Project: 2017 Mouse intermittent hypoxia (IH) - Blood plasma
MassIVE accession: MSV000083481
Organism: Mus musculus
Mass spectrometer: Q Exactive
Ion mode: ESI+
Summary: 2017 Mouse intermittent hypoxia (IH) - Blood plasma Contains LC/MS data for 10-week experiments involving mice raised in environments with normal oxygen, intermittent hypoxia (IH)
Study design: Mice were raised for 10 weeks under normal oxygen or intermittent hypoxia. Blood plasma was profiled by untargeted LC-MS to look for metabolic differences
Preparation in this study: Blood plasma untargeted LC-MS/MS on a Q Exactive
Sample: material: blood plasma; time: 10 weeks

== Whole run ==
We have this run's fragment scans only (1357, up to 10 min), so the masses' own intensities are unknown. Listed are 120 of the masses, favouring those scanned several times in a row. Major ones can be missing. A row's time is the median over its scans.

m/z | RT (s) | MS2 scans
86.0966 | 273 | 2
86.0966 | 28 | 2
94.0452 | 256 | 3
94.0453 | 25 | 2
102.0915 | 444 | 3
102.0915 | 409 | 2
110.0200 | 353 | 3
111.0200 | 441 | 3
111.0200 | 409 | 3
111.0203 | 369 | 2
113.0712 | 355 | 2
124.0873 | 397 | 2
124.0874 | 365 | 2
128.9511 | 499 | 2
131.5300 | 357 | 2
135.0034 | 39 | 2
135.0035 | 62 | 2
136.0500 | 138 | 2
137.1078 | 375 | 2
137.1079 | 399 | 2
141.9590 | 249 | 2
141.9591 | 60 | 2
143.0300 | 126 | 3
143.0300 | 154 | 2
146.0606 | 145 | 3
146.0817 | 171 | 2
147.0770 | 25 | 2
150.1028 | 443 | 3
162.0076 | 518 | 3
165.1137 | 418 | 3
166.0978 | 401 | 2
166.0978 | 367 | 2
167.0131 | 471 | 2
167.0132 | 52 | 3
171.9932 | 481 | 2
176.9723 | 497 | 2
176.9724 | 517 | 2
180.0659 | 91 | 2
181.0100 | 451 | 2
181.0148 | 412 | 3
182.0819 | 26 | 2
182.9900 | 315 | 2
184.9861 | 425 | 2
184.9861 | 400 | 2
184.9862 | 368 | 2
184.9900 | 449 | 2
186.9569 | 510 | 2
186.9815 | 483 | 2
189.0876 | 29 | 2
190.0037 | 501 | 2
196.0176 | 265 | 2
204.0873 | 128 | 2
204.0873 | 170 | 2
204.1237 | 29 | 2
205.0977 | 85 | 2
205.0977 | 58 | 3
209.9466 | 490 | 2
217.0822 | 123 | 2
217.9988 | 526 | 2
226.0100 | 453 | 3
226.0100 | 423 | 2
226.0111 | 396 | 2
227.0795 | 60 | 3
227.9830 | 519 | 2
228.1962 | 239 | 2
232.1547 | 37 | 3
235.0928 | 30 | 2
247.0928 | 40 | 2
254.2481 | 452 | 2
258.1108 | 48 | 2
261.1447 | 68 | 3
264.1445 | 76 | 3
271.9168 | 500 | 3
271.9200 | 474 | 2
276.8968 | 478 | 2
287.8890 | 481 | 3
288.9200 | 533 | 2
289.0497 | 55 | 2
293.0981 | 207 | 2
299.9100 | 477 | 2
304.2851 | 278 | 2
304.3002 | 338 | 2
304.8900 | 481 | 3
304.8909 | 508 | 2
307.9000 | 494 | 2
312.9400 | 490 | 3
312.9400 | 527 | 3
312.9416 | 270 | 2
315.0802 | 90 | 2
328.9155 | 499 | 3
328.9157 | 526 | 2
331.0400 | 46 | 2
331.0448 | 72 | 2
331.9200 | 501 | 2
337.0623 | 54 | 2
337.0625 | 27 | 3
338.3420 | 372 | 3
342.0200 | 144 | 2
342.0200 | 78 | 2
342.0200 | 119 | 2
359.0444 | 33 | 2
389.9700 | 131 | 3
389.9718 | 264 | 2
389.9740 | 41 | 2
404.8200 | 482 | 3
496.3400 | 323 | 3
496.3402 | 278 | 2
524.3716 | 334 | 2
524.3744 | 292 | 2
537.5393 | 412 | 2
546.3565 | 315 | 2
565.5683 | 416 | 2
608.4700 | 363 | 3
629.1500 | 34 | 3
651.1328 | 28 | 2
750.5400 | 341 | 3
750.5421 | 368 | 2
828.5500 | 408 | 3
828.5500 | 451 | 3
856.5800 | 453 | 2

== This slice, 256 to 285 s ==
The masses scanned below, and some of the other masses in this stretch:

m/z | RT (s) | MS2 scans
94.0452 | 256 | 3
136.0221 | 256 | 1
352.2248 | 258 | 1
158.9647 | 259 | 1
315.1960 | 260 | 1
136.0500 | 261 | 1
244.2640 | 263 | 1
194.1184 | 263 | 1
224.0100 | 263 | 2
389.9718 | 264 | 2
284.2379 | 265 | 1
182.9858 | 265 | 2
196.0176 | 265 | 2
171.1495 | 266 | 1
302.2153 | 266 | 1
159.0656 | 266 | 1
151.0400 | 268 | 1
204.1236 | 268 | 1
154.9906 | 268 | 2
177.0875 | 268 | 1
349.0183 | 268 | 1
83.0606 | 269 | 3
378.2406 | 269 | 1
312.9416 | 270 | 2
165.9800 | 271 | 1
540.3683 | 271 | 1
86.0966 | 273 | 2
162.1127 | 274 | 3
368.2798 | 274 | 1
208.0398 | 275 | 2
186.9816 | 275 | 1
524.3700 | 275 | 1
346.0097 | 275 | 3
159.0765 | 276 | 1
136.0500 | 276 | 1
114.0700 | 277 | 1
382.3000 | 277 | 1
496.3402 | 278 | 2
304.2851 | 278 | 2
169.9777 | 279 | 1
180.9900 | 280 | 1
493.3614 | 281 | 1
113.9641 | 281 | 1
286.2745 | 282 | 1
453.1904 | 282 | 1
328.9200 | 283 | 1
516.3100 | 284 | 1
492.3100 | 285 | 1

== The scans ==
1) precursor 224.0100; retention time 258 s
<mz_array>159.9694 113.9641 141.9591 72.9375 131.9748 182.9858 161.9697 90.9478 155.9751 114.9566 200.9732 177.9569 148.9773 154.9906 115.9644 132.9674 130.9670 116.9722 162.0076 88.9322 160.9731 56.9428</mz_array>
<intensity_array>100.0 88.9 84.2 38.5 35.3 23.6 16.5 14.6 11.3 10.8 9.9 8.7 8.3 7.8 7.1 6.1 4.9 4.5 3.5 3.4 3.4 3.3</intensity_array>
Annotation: Reads as inorganic or metal-containing ion. Confidence 0.80.

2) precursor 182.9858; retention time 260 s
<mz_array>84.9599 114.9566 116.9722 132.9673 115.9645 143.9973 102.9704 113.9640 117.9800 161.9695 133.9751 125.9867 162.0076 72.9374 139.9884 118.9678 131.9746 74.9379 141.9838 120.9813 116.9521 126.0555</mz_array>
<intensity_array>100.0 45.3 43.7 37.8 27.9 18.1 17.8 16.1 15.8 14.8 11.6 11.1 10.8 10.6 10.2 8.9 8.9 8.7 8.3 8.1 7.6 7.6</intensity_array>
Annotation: Reads as inorganic or metal-containing ion. Confidence 0.80.

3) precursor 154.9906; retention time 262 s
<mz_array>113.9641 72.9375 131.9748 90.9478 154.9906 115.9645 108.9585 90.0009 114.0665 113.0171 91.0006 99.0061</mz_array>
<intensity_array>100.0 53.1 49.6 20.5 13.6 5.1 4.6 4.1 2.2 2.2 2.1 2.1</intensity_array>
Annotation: Reads as inorganic or metal-containing ion. Confidence 0.80.

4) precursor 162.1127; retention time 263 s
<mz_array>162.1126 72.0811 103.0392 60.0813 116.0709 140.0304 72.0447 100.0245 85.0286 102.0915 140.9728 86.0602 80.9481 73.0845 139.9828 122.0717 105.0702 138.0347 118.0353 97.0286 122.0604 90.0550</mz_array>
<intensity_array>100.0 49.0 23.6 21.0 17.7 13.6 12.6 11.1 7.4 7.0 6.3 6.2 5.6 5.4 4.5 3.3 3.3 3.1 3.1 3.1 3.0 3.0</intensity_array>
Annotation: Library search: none. Formula candidates: C7H16NO3+, score 0.53. Under C7H16NO3+: fragments: 116.0709 C5H10NO2+, 103.0392 C4H7O3+, 102.0915 C5H12NO+, 90.0550 C3H8NO2+, 86.0602 C4H8NO+, 85.0286 C4H5O2+, 72.0811 C4H10N+, 72.0447 C3H6NO+, 60.0813 C3H10N+. Neutral losses: C2H6O to 116.0709, C3H9N to 103.0392, C2H4O2 to 102.0915.

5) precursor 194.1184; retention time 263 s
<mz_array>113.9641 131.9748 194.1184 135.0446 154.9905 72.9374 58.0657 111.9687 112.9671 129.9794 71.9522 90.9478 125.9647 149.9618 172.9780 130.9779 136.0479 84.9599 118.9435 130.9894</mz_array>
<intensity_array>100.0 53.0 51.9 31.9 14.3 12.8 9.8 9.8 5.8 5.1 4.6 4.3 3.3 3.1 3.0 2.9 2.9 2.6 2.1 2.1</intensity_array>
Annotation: Best ion formula, uncertain: C11H16NO2+. A better scan would help confirm this. Some main peaks are unassigned, so the spectrum may be mixed.

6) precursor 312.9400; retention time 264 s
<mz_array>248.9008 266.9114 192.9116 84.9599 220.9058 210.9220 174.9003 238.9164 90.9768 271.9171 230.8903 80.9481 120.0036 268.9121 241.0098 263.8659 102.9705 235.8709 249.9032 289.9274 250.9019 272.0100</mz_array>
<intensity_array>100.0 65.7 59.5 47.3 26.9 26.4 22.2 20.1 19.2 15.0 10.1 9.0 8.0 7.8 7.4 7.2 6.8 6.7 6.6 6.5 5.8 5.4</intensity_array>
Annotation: Reads as inorganic or metal-containing ion. Confidence 0.80.

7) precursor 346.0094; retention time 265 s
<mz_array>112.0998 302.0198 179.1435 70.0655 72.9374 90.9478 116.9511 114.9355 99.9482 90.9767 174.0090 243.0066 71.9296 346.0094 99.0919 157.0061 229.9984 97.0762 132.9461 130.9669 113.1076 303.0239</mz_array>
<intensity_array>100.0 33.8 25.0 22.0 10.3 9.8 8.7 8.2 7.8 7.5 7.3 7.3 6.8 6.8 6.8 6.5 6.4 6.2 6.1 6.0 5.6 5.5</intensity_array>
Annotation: Reads as iron adduct ion (FeC10H14N2O8+). Confidence 0.70.

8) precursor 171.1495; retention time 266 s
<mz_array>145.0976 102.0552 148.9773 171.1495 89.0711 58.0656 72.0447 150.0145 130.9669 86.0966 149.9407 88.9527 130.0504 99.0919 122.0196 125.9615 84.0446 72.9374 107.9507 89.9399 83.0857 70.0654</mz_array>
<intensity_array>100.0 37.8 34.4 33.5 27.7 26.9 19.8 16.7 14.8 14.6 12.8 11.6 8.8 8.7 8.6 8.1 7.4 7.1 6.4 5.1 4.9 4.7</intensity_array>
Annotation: Best ion formula, uncertain: C9H19N2O+. A better scan would help confirm this. Some main peaks are unassigned, so the spectrum may be mixed.

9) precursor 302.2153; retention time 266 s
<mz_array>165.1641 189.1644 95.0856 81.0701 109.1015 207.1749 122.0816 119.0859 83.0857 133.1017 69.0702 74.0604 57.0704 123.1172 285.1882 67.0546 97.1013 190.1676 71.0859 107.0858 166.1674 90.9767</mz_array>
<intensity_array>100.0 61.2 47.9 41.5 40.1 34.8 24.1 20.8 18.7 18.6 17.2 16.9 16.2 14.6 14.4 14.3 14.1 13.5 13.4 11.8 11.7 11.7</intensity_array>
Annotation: Best ion formula, uncertain: C16H32NO2S+. Confidence 0.81.
Assigned peaks:
- 57.0704: C4H9+
- 67.0546: C5H7+
- 69.0702: C5H9+
- 71.0859: C5H11+
- 74.0604: C3H8NO+
- 81.0701: C6H9+
- 83.0857: C6H11+
- 95.0856: C7H11+
- 97.1013: C7H13+
- 107.0858: C8H11+
- 109.1015: C8H13+
- 119.0859: C9H11+
- 123.1172: C9H15+
- 133.1017: C10H13+
- 165.1641: C12H21+
- 189.1644: C14H21+
- 207.1749: C14H23O+
- 285.1882: C16H29O2S+ (loss of NH3)

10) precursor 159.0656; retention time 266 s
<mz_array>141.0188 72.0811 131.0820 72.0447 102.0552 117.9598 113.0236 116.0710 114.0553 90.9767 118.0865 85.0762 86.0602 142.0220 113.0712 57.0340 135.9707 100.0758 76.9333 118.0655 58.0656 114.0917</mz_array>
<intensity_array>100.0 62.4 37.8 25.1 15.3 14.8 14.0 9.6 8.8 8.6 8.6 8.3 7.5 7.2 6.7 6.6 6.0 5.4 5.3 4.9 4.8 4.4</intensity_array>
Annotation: Best ion formula, uncertain: C7H11O4+. The call may need more than this one scan. Some main peaks are unassigned, so the spectrum may be mixed.

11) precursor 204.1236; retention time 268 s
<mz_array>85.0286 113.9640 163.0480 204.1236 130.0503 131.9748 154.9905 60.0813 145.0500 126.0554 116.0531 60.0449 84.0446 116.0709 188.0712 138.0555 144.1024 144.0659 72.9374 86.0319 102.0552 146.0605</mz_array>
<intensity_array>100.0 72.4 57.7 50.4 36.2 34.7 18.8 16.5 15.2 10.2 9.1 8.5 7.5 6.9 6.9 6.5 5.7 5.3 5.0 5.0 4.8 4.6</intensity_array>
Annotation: Tentatively Acetylcarnitine, CC(=O)OC(CC(=O)O)C[N+](C)(C)C (C9H18NO4, [M]+).

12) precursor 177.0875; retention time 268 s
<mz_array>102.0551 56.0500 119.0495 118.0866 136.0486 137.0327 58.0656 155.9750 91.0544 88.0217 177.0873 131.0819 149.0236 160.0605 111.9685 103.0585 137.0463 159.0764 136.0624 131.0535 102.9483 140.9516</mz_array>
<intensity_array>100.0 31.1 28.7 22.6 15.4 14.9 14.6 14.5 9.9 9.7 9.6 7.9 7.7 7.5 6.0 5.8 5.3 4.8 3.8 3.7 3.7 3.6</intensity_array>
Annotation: Tentatively Ethylenediaminediacetic acid, O=C(O)CNCCNCC(=O)O (C6H12N2O4, [M+H]+). Confidence 0.59. Likely class: Carboxylic acids and derivatives.
Assigned peaks:
- 56.0500: C3H6N+
- 58.0656: C3H8N+
- 102.0551: C4H8NO2+ (loss of C2H5NO2)
- 118.0866: C5H12NO2+ (loss of CHNO2)
- 131.0819: C5H11N2O2+ (loss of CH2O2)
- 159.0764: C6H11N2O3+ (loss of H2O)
- 160.0605: C6H10NO4+ (loss of NH3)
- 177.0873: C6H13N2O4+ (precursor)
Chance of each structure for C6H12N2O4 [M+H]+:
- 0.59 Ethylenediaminediacetic acid, O=C(O)CNCCNCC(=O)O
- 0.10 2-amino-3-(carboxymethylamino)butanoic acid, CC(NCC(=O)O)C(N)C(=O)O
- 0.06 2-amino-4-(2-aminoacetyl)oxybutanoic acid, NCC(=O)OCCC(N)C(=O)O
- 0.25 none of these

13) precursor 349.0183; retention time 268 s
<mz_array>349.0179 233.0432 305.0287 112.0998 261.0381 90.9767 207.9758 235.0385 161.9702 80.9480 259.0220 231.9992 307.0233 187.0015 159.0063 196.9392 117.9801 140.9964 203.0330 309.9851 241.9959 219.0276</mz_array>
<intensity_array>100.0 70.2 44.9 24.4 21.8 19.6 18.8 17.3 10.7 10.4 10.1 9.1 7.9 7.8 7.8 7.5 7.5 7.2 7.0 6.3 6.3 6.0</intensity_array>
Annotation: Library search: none. Formula: undetermined. Neutral losses: CO2 to 305.0287.

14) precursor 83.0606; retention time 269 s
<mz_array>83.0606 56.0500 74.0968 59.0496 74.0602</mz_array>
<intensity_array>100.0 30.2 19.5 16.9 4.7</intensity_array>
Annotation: Tentatively Fomepizole, Cc1cn[nH]c1 (C4H6N2, [M+H]+).

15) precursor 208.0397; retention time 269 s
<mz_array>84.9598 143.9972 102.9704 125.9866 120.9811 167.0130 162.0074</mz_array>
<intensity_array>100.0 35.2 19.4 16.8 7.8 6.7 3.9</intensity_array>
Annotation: Reads as calcium adduct ion (CaC7H10N3O2+). Confidence 0.80.

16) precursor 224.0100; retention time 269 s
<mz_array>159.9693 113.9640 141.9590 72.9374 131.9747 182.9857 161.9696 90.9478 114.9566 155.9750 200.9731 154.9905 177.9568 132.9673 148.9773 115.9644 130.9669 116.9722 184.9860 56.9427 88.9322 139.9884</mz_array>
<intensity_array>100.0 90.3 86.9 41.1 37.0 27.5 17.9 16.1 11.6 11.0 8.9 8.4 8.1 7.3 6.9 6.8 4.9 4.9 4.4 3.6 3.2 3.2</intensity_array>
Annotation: Reads as inorganic or metal-containing ion. Confidence 0.80.

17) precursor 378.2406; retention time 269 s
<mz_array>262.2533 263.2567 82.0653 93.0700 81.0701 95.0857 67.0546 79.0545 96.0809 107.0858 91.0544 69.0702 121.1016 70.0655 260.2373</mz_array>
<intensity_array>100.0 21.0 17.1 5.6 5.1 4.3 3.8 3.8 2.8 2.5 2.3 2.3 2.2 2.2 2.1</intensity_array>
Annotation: Composition C18H37NO5P+; not identified further. Some main peaks are unassigned, so the spectrum may be mixed.

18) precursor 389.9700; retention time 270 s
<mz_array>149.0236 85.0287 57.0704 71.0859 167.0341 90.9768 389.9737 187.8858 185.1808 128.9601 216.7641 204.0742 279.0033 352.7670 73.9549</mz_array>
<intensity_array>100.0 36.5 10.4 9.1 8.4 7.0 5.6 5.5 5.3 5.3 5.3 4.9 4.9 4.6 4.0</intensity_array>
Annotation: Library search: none. Formula: undetermined. Low-mass fragments fit 85.0287 C4H5O2+, 71.0859 C5H11+, 57.0704 C4H9+.

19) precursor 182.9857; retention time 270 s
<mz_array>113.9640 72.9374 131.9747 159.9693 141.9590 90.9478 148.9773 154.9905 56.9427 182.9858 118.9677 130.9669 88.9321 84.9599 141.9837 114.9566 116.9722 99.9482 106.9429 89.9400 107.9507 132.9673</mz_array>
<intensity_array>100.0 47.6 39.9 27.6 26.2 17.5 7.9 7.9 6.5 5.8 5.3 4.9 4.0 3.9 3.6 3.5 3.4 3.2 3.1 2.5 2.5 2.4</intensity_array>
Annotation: Reads as inorganic or metal-containing ion. Confidence 0.80.

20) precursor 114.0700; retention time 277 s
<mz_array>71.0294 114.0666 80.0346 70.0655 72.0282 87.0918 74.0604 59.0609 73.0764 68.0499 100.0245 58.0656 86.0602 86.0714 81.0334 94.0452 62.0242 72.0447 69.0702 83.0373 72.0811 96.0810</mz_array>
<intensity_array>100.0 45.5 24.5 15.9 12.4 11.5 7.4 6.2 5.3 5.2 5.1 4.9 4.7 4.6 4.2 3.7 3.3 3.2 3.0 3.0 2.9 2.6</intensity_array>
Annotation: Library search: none. Formula: undetermined.

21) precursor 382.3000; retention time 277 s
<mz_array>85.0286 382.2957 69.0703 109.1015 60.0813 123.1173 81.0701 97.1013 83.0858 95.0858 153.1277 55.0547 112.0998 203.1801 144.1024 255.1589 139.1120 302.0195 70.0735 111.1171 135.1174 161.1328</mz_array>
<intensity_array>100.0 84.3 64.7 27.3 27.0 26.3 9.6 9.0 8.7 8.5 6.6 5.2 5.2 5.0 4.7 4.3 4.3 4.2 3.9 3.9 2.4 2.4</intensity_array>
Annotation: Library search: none. Formula: undetermined. Low-mass fragments fit 123.1173 C9H15+, 109.1015 C8H13+, 97.1013 C7H13+, 95.0858 C7H11+, 85.0286 C4H5O2+, 83.0858 C6H11+, 81.0701 C6H9+, 69.0703 C5H9+, 60.0813 C3H10N+, 55.0547 C4H7+. Possible markers: 85.0286 (the acylcarnitine marker).

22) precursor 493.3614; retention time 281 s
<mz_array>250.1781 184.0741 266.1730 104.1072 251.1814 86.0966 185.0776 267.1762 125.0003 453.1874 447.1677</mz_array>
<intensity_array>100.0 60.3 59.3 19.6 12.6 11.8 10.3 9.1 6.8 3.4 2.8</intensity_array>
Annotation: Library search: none. Formula: undetermined. Low-mass fragments fit 104.1072 C5H14NO+, 86.0966 C5H12N+. Possible markers: 104.1072 (choline).

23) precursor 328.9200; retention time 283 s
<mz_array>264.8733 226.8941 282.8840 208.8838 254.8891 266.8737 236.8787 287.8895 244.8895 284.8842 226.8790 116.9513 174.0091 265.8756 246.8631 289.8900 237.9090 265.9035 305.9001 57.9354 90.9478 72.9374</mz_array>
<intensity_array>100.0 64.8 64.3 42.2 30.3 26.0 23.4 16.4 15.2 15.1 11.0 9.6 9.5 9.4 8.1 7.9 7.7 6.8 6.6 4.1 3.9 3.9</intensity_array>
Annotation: Reads as inorganic or metal-containing ion. Confidence 0.80.

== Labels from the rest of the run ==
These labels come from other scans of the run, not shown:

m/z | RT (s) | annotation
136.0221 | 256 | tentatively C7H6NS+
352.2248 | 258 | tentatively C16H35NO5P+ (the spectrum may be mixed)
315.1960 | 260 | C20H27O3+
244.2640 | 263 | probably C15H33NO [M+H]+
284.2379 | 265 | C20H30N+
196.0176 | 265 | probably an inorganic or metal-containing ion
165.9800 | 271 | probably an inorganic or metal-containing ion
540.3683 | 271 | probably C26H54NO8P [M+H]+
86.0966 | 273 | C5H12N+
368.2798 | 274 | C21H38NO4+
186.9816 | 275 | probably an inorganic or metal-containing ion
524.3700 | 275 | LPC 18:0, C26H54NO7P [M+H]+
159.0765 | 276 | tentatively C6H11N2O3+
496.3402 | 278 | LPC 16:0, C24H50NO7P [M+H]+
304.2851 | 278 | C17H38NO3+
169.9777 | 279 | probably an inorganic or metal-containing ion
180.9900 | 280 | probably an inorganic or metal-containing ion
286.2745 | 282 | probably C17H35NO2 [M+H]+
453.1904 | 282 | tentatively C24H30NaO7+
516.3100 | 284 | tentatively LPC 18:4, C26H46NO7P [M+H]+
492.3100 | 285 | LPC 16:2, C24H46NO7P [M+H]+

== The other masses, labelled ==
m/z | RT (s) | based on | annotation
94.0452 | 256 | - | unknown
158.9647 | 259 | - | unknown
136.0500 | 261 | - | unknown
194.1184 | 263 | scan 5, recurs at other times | tentatively C11H16NO2+ (the spectrum may be mixed) (perhaps background, or a peak's tail)
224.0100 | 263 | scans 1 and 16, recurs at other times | probably an inorganic or metal-containing ion (perhaps background, or a peak's tail)
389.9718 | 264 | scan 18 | unknown
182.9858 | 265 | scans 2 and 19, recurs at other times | probably an inorganic or metal-containing ion (perhaps background, or a peak's tail)
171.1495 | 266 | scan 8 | tentatively C9H19N2O+ (the spectrum may be mixed)
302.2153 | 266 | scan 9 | tentatively C16H32NO2S+
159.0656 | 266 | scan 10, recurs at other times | tentatively C7H11O4+ (the spectrum may be mixed) (perhaps background, or a peak's tail)
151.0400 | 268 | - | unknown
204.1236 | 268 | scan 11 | tentatively Acetylcarnitine, C9H18NO4 [M]+
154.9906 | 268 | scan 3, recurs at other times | probably an inorganic or metal-containing ion (perhaps background, or a peak's tail)
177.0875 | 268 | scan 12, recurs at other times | tentatively Ethylenediaminediacetic acid, C6H12N2O4 [M+H]+ (perhaps background, or a peak's tail)
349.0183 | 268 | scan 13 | unknown
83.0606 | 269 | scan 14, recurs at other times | tentatively Fomepizole, C4H6N2 [M+H]+ (perhaps background, or a peak's tail)
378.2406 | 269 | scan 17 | probably C18H37NO5P+ (the spectrum may be mixed)
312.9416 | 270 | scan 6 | probably an inorganic or metal-containing ion
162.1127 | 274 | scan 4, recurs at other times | unknown (perhaps background, or a peak's tail)
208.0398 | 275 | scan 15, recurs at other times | probably a calcium adduct ion (perhaps background, or a peak's tail)
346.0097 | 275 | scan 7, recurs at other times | probably an iron adduct ion (perhaps background, or a peak's tail)
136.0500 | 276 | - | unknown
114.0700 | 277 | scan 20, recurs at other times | unknown (perhaps background, or a peak's tail)
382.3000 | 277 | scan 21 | unknown
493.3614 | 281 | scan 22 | unknown
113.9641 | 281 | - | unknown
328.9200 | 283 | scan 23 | probably an inorganic or metal-containing ion